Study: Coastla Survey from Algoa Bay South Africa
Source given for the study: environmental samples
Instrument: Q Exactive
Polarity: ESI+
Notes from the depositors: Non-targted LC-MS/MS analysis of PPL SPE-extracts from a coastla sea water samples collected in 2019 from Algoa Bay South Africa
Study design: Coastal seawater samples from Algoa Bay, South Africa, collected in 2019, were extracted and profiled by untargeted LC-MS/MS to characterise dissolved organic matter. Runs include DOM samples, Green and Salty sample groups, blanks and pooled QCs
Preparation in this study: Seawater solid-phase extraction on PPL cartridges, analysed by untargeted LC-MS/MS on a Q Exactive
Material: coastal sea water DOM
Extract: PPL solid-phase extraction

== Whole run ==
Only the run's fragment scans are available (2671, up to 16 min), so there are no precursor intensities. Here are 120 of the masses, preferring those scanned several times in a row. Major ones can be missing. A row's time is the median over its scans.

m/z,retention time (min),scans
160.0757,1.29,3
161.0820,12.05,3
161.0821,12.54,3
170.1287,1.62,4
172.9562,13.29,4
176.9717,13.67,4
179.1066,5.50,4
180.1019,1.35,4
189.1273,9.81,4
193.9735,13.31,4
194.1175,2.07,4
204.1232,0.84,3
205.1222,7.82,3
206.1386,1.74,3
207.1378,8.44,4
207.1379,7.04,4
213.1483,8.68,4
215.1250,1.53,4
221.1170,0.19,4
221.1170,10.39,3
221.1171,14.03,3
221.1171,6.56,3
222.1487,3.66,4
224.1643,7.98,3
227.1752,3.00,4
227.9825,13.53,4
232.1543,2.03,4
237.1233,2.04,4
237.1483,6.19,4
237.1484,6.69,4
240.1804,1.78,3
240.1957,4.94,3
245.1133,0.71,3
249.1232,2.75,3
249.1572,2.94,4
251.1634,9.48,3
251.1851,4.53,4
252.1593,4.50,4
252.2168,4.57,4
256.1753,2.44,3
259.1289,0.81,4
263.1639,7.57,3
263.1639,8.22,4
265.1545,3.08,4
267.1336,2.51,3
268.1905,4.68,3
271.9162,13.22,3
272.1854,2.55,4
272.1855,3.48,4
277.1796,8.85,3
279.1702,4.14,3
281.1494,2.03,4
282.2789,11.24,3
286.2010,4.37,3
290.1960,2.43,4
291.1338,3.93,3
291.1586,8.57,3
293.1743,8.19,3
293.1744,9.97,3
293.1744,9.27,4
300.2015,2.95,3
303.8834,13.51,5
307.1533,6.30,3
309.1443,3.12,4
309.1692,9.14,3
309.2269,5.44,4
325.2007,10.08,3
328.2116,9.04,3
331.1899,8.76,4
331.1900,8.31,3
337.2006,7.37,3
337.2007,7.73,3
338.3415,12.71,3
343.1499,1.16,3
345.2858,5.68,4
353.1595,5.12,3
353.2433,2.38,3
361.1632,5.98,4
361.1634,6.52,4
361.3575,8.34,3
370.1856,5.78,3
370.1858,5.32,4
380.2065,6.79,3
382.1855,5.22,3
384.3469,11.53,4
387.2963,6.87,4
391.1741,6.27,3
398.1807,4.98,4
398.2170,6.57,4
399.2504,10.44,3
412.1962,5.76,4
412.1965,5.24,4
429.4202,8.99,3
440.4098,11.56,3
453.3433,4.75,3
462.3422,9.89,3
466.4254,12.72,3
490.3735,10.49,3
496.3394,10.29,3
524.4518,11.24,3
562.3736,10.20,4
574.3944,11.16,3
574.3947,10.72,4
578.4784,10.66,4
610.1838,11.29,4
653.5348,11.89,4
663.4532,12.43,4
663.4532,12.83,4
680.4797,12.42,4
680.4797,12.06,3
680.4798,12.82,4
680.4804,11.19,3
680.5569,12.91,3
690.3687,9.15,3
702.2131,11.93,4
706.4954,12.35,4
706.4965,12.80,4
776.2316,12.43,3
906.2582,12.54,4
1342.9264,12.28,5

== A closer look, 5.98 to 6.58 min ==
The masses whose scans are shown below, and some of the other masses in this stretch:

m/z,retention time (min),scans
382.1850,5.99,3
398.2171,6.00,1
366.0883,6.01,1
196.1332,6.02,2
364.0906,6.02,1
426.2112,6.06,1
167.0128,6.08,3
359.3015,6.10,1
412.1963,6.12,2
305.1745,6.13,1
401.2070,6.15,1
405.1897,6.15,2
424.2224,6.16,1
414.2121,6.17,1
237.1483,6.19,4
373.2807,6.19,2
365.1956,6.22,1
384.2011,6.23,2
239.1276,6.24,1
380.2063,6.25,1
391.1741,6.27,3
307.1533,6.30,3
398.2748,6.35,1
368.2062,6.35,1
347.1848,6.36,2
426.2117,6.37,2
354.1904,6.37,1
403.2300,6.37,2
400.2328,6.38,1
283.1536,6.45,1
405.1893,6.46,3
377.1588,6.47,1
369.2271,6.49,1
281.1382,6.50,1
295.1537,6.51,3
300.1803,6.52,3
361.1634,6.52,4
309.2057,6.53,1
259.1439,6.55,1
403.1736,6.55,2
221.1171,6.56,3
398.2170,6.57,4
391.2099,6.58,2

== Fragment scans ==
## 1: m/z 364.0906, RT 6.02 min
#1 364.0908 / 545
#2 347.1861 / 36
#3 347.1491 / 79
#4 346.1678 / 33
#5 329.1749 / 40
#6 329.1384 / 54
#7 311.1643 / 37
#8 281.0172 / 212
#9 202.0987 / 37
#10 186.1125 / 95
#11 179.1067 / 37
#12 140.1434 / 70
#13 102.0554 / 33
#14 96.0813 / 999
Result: Small ions: 140.1434 C9H18N+, 96.0813 C6H10N+. Candidate ion formulas, none certain: C18H23BrNO2+ 0.18; C10H22NO11S+ 0.09. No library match.

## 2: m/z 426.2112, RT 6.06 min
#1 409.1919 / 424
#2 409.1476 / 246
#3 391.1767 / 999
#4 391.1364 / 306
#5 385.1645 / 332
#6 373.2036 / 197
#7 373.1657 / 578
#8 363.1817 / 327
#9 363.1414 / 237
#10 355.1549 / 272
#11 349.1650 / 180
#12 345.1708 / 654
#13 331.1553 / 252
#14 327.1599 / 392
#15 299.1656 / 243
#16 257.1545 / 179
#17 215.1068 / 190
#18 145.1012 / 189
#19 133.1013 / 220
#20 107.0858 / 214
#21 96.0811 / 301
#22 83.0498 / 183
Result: Composition C21H32NO8+; not identified further. Confidence 1.00.
Peaks: 83.0498: C5H7O+ | 107.0858: C8H11+ | 215.1068: C14H15O2+ | 257.1545: C17H21O2+ | 299.1656: C19H23O3+ | 327.1599: C20H23O4+ | 331.1553: C19H23O5+ | 345.1708: C20H25O5+ | 349.1650: C19H25O6+ (loss of C2H7NO2) | 355.1549: C21H23O5+ | 363.1817: C20H27O6+ (loss of CH5NO2) | 373.1657: C21H25O6+ (loss of 2 H2O + NH3) | 391.1767: C21H27O7+ (loss of H2O + NH3)

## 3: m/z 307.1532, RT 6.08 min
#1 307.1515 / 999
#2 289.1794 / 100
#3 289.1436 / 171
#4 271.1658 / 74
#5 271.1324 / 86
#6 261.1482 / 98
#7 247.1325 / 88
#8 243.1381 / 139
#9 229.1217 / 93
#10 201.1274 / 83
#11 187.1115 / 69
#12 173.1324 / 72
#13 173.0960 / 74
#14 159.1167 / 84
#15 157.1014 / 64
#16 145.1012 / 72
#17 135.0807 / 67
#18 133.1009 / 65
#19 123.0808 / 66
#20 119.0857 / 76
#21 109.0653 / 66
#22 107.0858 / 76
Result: Neutral losses: H2O to 289.1436, CH2O2 to 261.1482, C2H4O2 to 247.1325, CH2O2 + H2O to 243.1381. Small ions: 173.1324 C13H17+, 159.1167 C12H15+, 157.1014 C12H13+, 135.0807 C9H11O+, 123.0808 C8H11O+, 119.0857 C9H11+, 109.0653 C7H9O+, 107.0858 C8H11+. No confident formula. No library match.

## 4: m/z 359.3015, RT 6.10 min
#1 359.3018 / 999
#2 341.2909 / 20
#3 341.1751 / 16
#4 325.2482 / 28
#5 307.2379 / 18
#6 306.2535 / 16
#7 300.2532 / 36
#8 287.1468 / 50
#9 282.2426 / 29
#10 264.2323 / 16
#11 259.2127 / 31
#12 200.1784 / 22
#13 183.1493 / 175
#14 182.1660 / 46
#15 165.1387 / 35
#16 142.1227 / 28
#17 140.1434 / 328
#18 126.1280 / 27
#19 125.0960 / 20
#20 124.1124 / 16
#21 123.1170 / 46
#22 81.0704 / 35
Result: Candidate ion formulas, none certain: C18H39N4O3+ 0.87. The first would be C18H38N4O3 as [M+H]+. Under C18H39N4O3+: assigned ions: 341.2909 C18H37N4O2+, 300.2532 C17H34NO3+, 282.2426 C17H32NO2+, 264.2323 C17H30NO+, 259.2127 C12H27N4O2+, 183.1493 C10H19N2O+, 182.1660 C10H20N3+, 165.1387 C10H17N2+, 142.1227 C8H16NO+, 140.1434 C9H18N+, 126.1280 C8H16N+, 125.0960 C8H13O+, 124.1124 C8H14N+, 123.1170 C9H15+, 81.0704 C6H9+. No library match.

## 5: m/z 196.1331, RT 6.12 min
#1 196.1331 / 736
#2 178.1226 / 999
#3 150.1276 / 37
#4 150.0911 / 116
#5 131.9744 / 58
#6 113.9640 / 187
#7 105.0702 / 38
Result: Composition C11H18NO2+; not identified further. Confidence 1.00.
Peaks: 150.0911: C9H12NO+ (loss of C2H6O) | 178.1226: C11H16NO+ (loss of H2O) | 196.1331: C11H18NO2+ (precursor)

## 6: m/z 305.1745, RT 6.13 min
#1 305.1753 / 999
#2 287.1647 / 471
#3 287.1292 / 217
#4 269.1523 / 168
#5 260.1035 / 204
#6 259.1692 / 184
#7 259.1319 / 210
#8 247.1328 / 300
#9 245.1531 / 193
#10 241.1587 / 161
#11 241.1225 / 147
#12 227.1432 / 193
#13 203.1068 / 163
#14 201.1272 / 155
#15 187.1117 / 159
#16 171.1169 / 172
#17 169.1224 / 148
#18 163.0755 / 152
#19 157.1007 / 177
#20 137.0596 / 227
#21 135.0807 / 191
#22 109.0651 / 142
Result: Composition C18H25O4+; not identified further. Confidence 1.00.
Peaks: 109.0651: C7H9O+ | 135.0807: C9H11O+ | 137.0596: C8H9O2+ | 157.1007: C12H13+ | 163.0755: C10H11O2+ | 169.1224: C10H17O2+ | 171.1169: C13H15+ | 187.1117: C13H15O+ | 201.1272: C14H17O+ | 203.1068: C13H15O2+ | 227.1432: C16H19O+ (loss of C2H6O3) | 241.1225: C16H17O2+ | 241.1587: C17H21O+ (loss of CH2O2 + H2O) | 247.1328: C15H19O3+ (loss of C3H6O) | 259.1692: C17H23O2+ (loss of CH2O2) | 287.1647: C18H23O3+ (loss of H2O) | 305.1753: C18H25O4+ (precursor)

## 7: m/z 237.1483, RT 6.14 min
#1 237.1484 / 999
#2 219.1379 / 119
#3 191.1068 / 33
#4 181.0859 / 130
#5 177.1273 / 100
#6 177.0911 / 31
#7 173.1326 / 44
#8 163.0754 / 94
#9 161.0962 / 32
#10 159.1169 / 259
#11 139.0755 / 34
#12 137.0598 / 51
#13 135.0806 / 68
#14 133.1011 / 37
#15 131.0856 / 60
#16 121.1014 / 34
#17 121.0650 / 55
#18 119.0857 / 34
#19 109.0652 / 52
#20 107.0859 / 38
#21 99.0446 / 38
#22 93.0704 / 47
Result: Ion C14H21O3+, likely [M+H]+ of C14H20O3; structure open. Confidence 0.90.
Peaks: 93.0704: C7H9+ | 99.0446: C5H7O2+ | 107.0859: C8H11+ | 109.0652: C7H9O+ | 119.0857: C9H11+ | 121.0650: C8H9O+ | 131.0856: C10H11+ | 135.0806: C9H11O+ | 137.0598: C8H9O2+ | 139.0755: C8H11O2+ (loss of C6H10O) | 159.1169: C12H15+ (loss of C2H6O3) | 161.0962: C11H13O+ (loss of C3H8O2) | 163.0754: C10H11O2+ (loss of C4H10O) | 173.1326: C13H17+ (loss of CH2O2 + H2O) | 177.0911: C11H13O2+ (loss of C3H8O) | 177.1273: C12H17O+ (loss of C2H4O2) | 181.0859: C10H13O3+ (loss of C4H8) | 191.1068: C12H15O2+ (loss of C2H6O) | 219.1379: C14H19O2+ (loss of H2O) | 237.1484: C14H21O3+ (precursor)

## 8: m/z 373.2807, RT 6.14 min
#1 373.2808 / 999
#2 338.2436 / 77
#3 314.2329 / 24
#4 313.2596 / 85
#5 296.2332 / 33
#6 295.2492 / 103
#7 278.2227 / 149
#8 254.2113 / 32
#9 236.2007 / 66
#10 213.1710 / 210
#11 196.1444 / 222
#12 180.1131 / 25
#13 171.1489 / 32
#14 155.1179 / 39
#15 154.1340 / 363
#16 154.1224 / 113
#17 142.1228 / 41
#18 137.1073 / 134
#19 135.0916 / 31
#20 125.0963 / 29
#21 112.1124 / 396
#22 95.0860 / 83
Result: Ion C18H37N4O4+, likely [M+H]+ of C18H36N4O4; structure open. Confidence 0.86.
Peaks: 95.0860: C7H11+ | 112.1124: C7H14N+ | 125.0963: C8H13O+ | 135.0916: C8H11N2+ | 137.1073: C8H13N2+ | 142.1228: C8H16NO+ | 154.1224: C9H16NO+ | 154.1340: C8H16N3+ | 155.1179: C8H15N2O+ | 171.1489: C9H19N2O+ | 180.1131: C9H14N3O+ | 196.1444: C10H18N3O+ | 213.1710: C10H21N4O+ | 236.2007: C15H26NO+ | 254.2113: C15H28NO2+ | 278.2227: C16H28N3O+ | 295.2492: C16H31N4O+ (loss of C2H6O3) | 296.2332: C16H30N3O2+ (loss of C2H7NO2) | 313.2596: C16H33N4O2+ (loss of C2H4O2) | 314.2329: C17H32NO4+ (loss of CH5N3) | 338.2436: C18H32N3O3+ (loss of H2O + NH3) | 373.2808: C18H37N4O4+ (precursor)

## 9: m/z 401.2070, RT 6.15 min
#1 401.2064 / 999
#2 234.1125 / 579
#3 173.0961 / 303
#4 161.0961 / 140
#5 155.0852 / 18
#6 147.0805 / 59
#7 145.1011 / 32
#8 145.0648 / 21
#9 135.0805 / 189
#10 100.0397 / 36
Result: Ion C22H29N2O5+, likely [M+H]+ of C22H28N2O5; structure open. Confidence 0.88.
Possible structures for C22H28N2O5 [M+H]+ (probability): CC(Cc1ccc(OCC2CNC(=O)O2)cc1)NCC(O)COc1ccccc1 (in silico) 0.20 | something else 0.80
Peaks: 100.0397: C4H6NO2+ | 135.0805: C9H11O+ | 147.0805: C10H11O+ | 161.0961: C11H13O+ | 173.0961: C12H13O+ | 234.1125: C13H16NO3+ | 401.2064: C22H29N2O5+ (precursor)

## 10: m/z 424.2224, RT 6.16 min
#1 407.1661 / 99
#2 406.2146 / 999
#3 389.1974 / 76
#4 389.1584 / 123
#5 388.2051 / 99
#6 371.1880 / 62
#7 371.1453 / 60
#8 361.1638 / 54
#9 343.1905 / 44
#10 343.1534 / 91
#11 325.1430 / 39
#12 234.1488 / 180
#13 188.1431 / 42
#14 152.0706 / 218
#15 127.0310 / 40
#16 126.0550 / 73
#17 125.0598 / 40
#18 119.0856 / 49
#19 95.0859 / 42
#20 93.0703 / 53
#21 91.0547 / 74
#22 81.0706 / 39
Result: Candidate ion formulas, none certain: C24H30N3O4+ 0.79. The first would be C24H29N3O4 as [M+H]+. Under C24H30N3O4+: fragments: 406.2146 C24H28N3O3+, 343.1905 C21H27O4+, 234.1488 C14H20NO2+, 188.1431 C13H18N+, 152.0706 C8H10NO2+, 126.0550 C6H8NO2+, 125.0598 C7H9O2+, 119.0856 C9H11+, 95.0859 C7H11+, 93.0703 C7H9+, 91.0547 C7H7+. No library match.

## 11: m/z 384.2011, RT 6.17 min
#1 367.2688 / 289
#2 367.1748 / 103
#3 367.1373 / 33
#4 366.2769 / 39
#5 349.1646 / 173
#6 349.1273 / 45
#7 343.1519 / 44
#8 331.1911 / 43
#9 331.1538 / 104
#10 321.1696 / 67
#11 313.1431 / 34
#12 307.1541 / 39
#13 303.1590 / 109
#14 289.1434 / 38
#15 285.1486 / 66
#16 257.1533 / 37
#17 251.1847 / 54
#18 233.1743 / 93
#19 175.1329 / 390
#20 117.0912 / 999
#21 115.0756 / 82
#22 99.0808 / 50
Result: Ion C19H30NO7+, likely [M+NH4]+ of C19H26O7; structure open. Confidence 0.89.
Peaks: 99.0808: C6H11O+ | 115.0756: C6H11O2+ | 117.0912: C6H13O2+ | 175.1329: C9H19O3+ | 233.1743: C12H25O4+ | 285.1486: C18H21O3+ | 303.1590: C18H23O4+ | 321.1696: C18H25O5+ (loss of CH5NO2) | 331.1538: C19H23O5+ (loss of 2 H2O + NH3) | 349.1646: C19H25O6+ (loss of H2O + NH3) | 367.1748: C19H27O7+ (loss of NH3)

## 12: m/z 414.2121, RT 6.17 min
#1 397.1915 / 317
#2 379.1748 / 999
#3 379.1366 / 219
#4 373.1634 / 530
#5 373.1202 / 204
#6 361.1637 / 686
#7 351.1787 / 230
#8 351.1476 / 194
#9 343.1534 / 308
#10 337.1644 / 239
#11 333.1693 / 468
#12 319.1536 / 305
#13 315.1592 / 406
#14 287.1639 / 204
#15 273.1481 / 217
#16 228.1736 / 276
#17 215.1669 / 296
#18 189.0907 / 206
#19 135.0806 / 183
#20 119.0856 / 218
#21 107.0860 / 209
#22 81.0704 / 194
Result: Composition C20H32NO8+; not identified further. Confidence 1.00.
Peaks: 81.0704: C6H9+ | 107.0860: C8H11+ | 119.0856: C9H11+ | 135.0806: C9H11O+ | 189.0907: C12H13O2+ | 215.1669: C15H21N+• | 287.1639: C18H23O3+ | 315.1592: C19H23O4+ | 333.1693: C19H25O5+ | 337.1644: C18H25O6+ (loss of C2H7NO2) | 379.1748: C20H27O7+ (loss of H2O + NH3)

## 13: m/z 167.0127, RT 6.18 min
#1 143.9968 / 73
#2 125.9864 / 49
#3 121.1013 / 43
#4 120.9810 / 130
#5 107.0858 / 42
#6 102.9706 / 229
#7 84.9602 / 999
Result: Likely inorganic or metal-containing ion. Confidence 0.80.

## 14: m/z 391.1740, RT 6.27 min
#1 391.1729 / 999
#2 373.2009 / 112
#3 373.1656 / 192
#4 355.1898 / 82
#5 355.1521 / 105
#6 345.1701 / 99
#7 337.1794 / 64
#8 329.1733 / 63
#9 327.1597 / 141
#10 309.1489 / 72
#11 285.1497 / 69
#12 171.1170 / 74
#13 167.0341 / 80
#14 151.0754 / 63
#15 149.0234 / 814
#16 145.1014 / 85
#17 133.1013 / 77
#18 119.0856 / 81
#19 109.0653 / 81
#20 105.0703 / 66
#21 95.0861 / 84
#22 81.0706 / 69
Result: Neutral losses: H2O to 373.1656, CH2O2 to 345.1701, CH2O2 + H2O to 327.1597. Candidate ion formulas, none certain: C21H27O7+ 0.83. The first would be C21H26O7 as [M+H]+. Under C21H27O7+: fragments: 373.1656 C21H25O6+, 345.1701 C20H25O5+, 327.1597 C20H23O4+, 309.1489 C20H21O3+, 285.1497 C18H21O3+, 171.1170 C13H15+, 167.0341 C8H7O4+, 151.0754 C9H11O2+, 149.0234 C8H5O3+, 119.0856 C9H11+, 109.0653 C7H9O+, 105.0703 C8H9+, 95.0861 C7H11+, 81.0706 C6H9+. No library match.

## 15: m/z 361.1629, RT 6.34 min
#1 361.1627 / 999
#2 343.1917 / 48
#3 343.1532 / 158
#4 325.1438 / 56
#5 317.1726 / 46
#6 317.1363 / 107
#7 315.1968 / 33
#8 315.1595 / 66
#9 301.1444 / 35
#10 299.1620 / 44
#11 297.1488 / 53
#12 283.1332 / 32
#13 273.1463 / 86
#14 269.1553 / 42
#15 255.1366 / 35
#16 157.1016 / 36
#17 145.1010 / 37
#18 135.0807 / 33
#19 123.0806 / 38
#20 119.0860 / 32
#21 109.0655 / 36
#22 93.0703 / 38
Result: Ion formula probably C18H26NaO6+. Confidence 0.76.
Peaks: 93.0703: C7H9+ | 109.0655: C7H9O+ | 119.0860: C9H11+ | 123.0806: C8H11O+ | 135.0807: C9H11O+ | 157.1016: C12H13+ | 255.1366: C15H20NaO2+ | 273.1463: C15H22NaO3+ (loss of C3H4O3) | 283.1332: C18H19O3+ | 299.1620: C17H24NaO3+ (loss of CH2O3) | 301.1444: C18H21O4+ | 317.1363: C16H22NaO5+ (loss of C2H4O) | 317.1726: C17H26NaO4+ (loss of CO2) | 343.1532: C18H24NaO5+ (loss of H2O) | 361.1627: C18H26NaO6+ (precursor)

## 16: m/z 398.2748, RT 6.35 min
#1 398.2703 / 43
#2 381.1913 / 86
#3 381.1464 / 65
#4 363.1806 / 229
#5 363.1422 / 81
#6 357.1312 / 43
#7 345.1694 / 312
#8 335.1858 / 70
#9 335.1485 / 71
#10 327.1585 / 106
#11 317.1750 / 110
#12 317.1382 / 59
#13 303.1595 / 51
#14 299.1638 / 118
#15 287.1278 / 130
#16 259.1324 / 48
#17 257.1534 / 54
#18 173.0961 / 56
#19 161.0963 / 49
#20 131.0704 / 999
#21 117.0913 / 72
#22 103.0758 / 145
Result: Ion C18H40NO8+, likely [M+NH4]+ of C18H36O8; structure open. Confidence 0.86.
Possible structures for C18H36O8 [M+NH4]+ (probability): CC(O)COC(C)COC(C)COC(C)COC(C)COC(C)C(=O)O (in silico) 0.13 | CC(O)COC(C)COC(C)COC(C)C(=O)OC(C)COC(C)CO 0.04 | something else 0.83
Peaks: 103.0758: C5H11O2+ | 117.0913: C6H13O2+ | 131.0704: C6H11O3+ | 161.0963: C11H13O+ | 173.0961: C12H13O+

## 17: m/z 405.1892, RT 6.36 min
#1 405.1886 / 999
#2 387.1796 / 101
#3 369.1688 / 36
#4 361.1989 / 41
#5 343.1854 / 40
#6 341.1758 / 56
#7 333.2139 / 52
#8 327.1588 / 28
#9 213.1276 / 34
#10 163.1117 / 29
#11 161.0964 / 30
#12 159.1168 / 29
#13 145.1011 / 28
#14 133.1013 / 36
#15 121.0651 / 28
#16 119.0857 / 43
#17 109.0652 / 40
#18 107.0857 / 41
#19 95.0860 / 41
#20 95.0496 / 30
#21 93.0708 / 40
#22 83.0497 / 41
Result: Neutral losses: H2O to 387.1796, 2 H2O to 369.1688. Small ions: 163.1117 C11H15O+, 159.1168 C12H15+, 121.0651 C8H9O+, 119.0857 C9H11+, 109.0652 C7H9O+, 107.0857 C8H11+, 95.0860 C7H11+, 95.0496 C6H7O+, 83.0497 C5H7O+. No confident formula. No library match.

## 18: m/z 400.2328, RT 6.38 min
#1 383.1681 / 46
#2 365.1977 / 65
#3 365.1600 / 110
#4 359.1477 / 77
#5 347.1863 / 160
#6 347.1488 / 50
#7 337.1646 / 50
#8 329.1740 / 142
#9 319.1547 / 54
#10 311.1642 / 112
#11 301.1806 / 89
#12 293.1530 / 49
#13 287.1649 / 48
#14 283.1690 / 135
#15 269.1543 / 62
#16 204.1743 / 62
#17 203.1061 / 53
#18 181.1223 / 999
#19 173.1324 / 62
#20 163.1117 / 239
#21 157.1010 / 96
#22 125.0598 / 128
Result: Ion formula probably C20H34NO7+. This ion alone may not settle the call. Confidence 0.81.
Peaks: 125.0598: C7H9O2+ | 157.1010: C12H13+ | 163.1117: C11H15O+ | 173.1324: C13H17+ | 181.1223: C11H17O2+ | 204.1743: C14H22N+ | 269.1543: C18H21O2+ | 283.1690: C19H23O2+ | 287.1649: C18H23O3+ | 301.1806: C19H25O3+ | 311.1642: C20H23O3+ | 319.1547: C18H23O5+ | 337.1646: C18H25O6+ | 347.1863: C20H27O5+ (loss of 2 H2O + NH3) | 365.1977: C20H29O6+ (loss of H2O + NH3)

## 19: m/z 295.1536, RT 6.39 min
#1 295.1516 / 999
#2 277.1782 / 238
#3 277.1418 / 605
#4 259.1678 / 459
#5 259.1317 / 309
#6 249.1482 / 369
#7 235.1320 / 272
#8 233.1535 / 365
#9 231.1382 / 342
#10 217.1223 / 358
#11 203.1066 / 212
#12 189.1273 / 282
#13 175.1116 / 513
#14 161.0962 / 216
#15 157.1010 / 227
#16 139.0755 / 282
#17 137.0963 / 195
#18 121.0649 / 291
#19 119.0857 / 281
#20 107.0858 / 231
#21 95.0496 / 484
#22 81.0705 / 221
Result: Neutral losses: CH2O2 to 249.1482, CH2O2 + H2O to 231.1382. Small ions: 157.1010 C12H13+, 137.0963 C9H13O+, 121.0649 C8H9O+, 119.0857 C9H11+, 107.0858 C8H11+, 95.0496 C6H7O+, 81.0705 C6H9+. No confident formula. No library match.

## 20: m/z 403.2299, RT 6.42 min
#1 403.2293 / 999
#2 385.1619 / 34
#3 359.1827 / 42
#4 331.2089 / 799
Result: Elutes with scan 16, and together they fit one molecule, C18H36O8, as [M+NH4]+ there and [M+Na]+ here. So this ion is probably C18H36NaO8+.
Possible structures for C18H36O8 [M+Na]+ (probability): CCC(C)COCCOCCOCCOCCOCCOCCC(=O)O 0.27 | CCCCCOCCOCCOCCOCCOCCOCCC(=O)O 0.22 | CC(O)COC(C)COC(C)COC(C)COC(C)COCCC(=O)O 0.05 | something else 0.46
Peaks: 331.2089: C15H32NaO6+ (loss of C3H4O2) | 403.2293: C18H36NaO8+ (precursor)

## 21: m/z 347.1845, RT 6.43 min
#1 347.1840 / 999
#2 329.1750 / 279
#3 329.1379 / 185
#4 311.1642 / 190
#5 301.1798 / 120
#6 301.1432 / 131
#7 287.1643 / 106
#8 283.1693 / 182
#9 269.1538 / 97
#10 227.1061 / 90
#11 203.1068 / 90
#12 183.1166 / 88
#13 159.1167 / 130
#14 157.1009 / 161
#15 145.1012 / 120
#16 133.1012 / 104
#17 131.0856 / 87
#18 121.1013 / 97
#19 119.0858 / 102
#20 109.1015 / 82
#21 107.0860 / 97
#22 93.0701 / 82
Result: Neutral losses: H2O to 329.1750, 2 H2O to 311.1642, C2H6O to 301.1432, CH2O2 + H2O to 283.1693. Small ions: 159.1167 C12H15+, 131.0856 C10H11+, 119.0858 C9H11+, 109.1015 C8H13+, 107.0860 C8H11+, 93.0701 C7H9+. No confident formula. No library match.

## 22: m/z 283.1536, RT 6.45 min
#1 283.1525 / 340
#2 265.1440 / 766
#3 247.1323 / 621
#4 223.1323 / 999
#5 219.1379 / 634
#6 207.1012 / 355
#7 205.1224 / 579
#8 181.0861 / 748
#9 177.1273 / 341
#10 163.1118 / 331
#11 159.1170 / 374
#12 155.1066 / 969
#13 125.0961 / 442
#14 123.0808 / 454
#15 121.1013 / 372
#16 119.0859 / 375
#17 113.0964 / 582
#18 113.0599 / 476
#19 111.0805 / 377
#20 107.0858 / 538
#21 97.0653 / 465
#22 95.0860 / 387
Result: Composition C15H23O5+; not identified further. Confidence 1.00.
Peaks: 95.0860: C7H11+ | 97.0653: C6H9O+ | 107.0858: C8H11+ | 111.0805: C7H11O+ | 113.0599: C6H9O2+ | 113.0964: C7H13O+ | 119.0859: C9H11+ | 123.0808: C8H11O+ | 125.0961: C8H13O+ | 155.1066: C9H15O2+ | 159.1170: C12H15+ | 163.1118: C11H15O+ | 177.1273: C12H17O+ | 181.0861: C10H13O3+ | 205.1224: C13H17O2+ (loss of C2H6O3) | 207.1012: C12H15O3+ (loss of C3H8O2) | 219.1379: C14H19O2+ (loss of CH2O2 + H2O) | 265.1440: C15H21O4+ (loss of H2O) | 283.1525: C15H23O5+ (precursor)

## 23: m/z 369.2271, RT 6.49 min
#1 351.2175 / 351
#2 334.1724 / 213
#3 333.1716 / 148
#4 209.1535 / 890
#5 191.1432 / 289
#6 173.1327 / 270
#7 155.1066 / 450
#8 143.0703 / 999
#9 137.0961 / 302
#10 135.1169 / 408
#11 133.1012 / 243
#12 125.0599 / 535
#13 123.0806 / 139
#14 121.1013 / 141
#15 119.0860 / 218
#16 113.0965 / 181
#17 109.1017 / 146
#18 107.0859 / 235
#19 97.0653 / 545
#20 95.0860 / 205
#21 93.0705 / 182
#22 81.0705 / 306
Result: Composition C20H33O6+; not identified further. Confidence 1.00.
Peaks: 81.0705: C6H9+ | 93.0705: C7H9+ | 95.0860: C7H11+ | 97.0653: C6H9O+ | 107.0859: C8H11+ | 109.1017: C8H13+ | 113.0965: C7H13O+ | 119.0860: C9H11+ | 123.0806: C8H11O+ | 125.0599: C7H9O2+ | 135.1169: C10H15+ | 137.0961: C9H13O+ | 143.0703: C7H11O3+ | 155.1066: C9H15O2+ | 173.1327: C13H17+ | 191.1432: C13H19O+ | 209.1535: C13H21O2+ | 351.2175: C20H31O5+ (loss of H2O)

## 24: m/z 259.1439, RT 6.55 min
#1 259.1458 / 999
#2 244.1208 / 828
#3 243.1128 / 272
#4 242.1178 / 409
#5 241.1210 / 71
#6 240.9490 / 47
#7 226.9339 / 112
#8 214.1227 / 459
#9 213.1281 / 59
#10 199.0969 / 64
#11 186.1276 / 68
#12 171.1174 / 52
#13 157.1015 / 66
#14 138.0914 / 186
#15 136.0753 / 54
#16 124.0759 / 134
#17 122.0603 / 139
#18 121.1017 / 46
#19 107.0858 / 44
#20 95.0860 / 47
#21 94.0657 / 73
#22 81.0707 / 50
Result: Composition C15H19N2O2+; not identified further. Confidence 0.98.
Peaks: 81.0707: C6H9+ | 94.0657: C6H8N+ | 95.0860: C7H11+ | 107.0858: C8H11+ | 122.0603: C7H8NO+ | 124.0759: C7H10NO+ | 136.0753: C8H10NO+ | 138.0914: C8H12NO+ | 157.1015: C12H13+ | 171.1174: C13H15+ (loss of C2H4N2O2) | 186.1276: C13H16N+ (loss of C2H3NO2) | 214.1227: C14H16NO+ (loss of CH3NO) | 242.1178: C15H16NO2+ (loss of NH3) | 243.1128: C14H15N2O2+ (loss of CH4) | 244.1208: C14H16N2O2+• | 259.1458: C15H19N2O2+ (precursor)

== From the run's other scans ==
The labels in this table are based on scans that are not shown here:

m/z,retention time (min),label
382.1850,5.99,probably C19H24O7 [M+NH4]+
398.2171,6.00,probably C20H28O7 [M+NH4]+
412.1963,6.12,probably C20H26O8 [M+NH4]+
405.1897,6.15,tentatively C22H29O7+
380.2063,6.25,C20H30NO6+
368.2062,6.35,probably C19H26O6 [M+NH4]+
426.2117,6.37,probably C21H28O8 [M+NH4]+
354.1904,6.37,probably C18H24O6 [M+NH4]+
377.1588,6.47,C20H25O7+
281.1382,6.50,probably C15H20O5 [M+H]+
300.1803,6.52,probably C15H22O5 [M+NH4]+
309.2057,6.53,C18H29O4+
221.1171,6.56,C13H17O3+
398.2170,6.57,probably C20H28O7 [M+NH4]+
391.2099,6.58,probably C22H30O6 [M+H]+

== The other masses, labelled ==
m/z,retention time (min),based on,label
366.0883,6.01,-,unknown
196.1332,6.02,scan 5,C11H18NO2+
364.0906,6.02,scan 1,unknown
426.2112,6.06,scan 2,C21H32NO8+
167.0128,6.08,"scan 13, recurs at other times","probably an inorganic or metal-containing ion (perhaps background, or a peak's tail)"
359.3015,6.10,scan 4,unknown
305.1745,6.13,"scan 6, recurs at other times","C18H25O4+ (perhaps background, or a peak's tail)"
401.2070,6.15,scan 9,probably C22H28N2O5 [M+H]+
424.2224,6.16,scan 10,unknown
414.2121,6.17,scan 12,C20H32NO8+
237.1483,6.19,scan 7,probably C14H20O3 [M+H]+
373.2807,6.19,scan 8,probably C18H36N4O4 [M+H]+
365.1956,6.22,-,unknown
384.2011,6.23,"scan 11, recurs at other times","probably C19H26O7 [M+NH4]+ (perhaps background, or a peak's tail)"
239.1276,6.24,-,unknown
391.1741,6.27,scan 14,unknown
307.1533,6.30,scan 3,unknown
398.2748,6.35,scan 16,probably C18H36O8 [M+NH4]+
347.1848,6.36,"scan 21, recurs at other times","unknown (perhaps background, or a peak's tail)"
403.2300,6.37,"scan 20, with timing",probably [M+Na]+ of the molecule that gives 398.2748 (C18H36O8)
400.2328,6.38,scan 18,tentatively C20H34NO7+
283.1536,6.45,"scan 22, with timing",probably [M+H]+ of the molecule that gives 300.1803 (C15H22O5)
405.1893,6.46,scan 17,unknown
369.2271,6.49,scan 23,C20H33O6+
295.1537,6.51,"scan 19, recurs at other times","unknown (perhaps background, or a peak's tail)"
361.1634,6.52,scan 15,tentatively C18H26NaO6+
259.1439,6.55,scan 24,C15H19N2O2+
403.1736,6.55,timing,probably [M+Na]+ of the molecule that gives 398.2170 (C20H28O7)

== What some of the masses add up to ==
- At 6.35 min, 2 masses probably come from one molecule, C18H36O8: 398.2748 [M+NH4]+ and 403.2300 [M+Na]+.
- At 6.52 min, 2 masses probably come from one molecule, C15H22O5: 300.1803 [M+NH4]+ and 283.1536 [M+H]+.
- At 6.57 min, 2 masses probably come from one molecule, C20H28O7: 398.2170 [M+NH4]+ and 403.1736 [M+Na]+.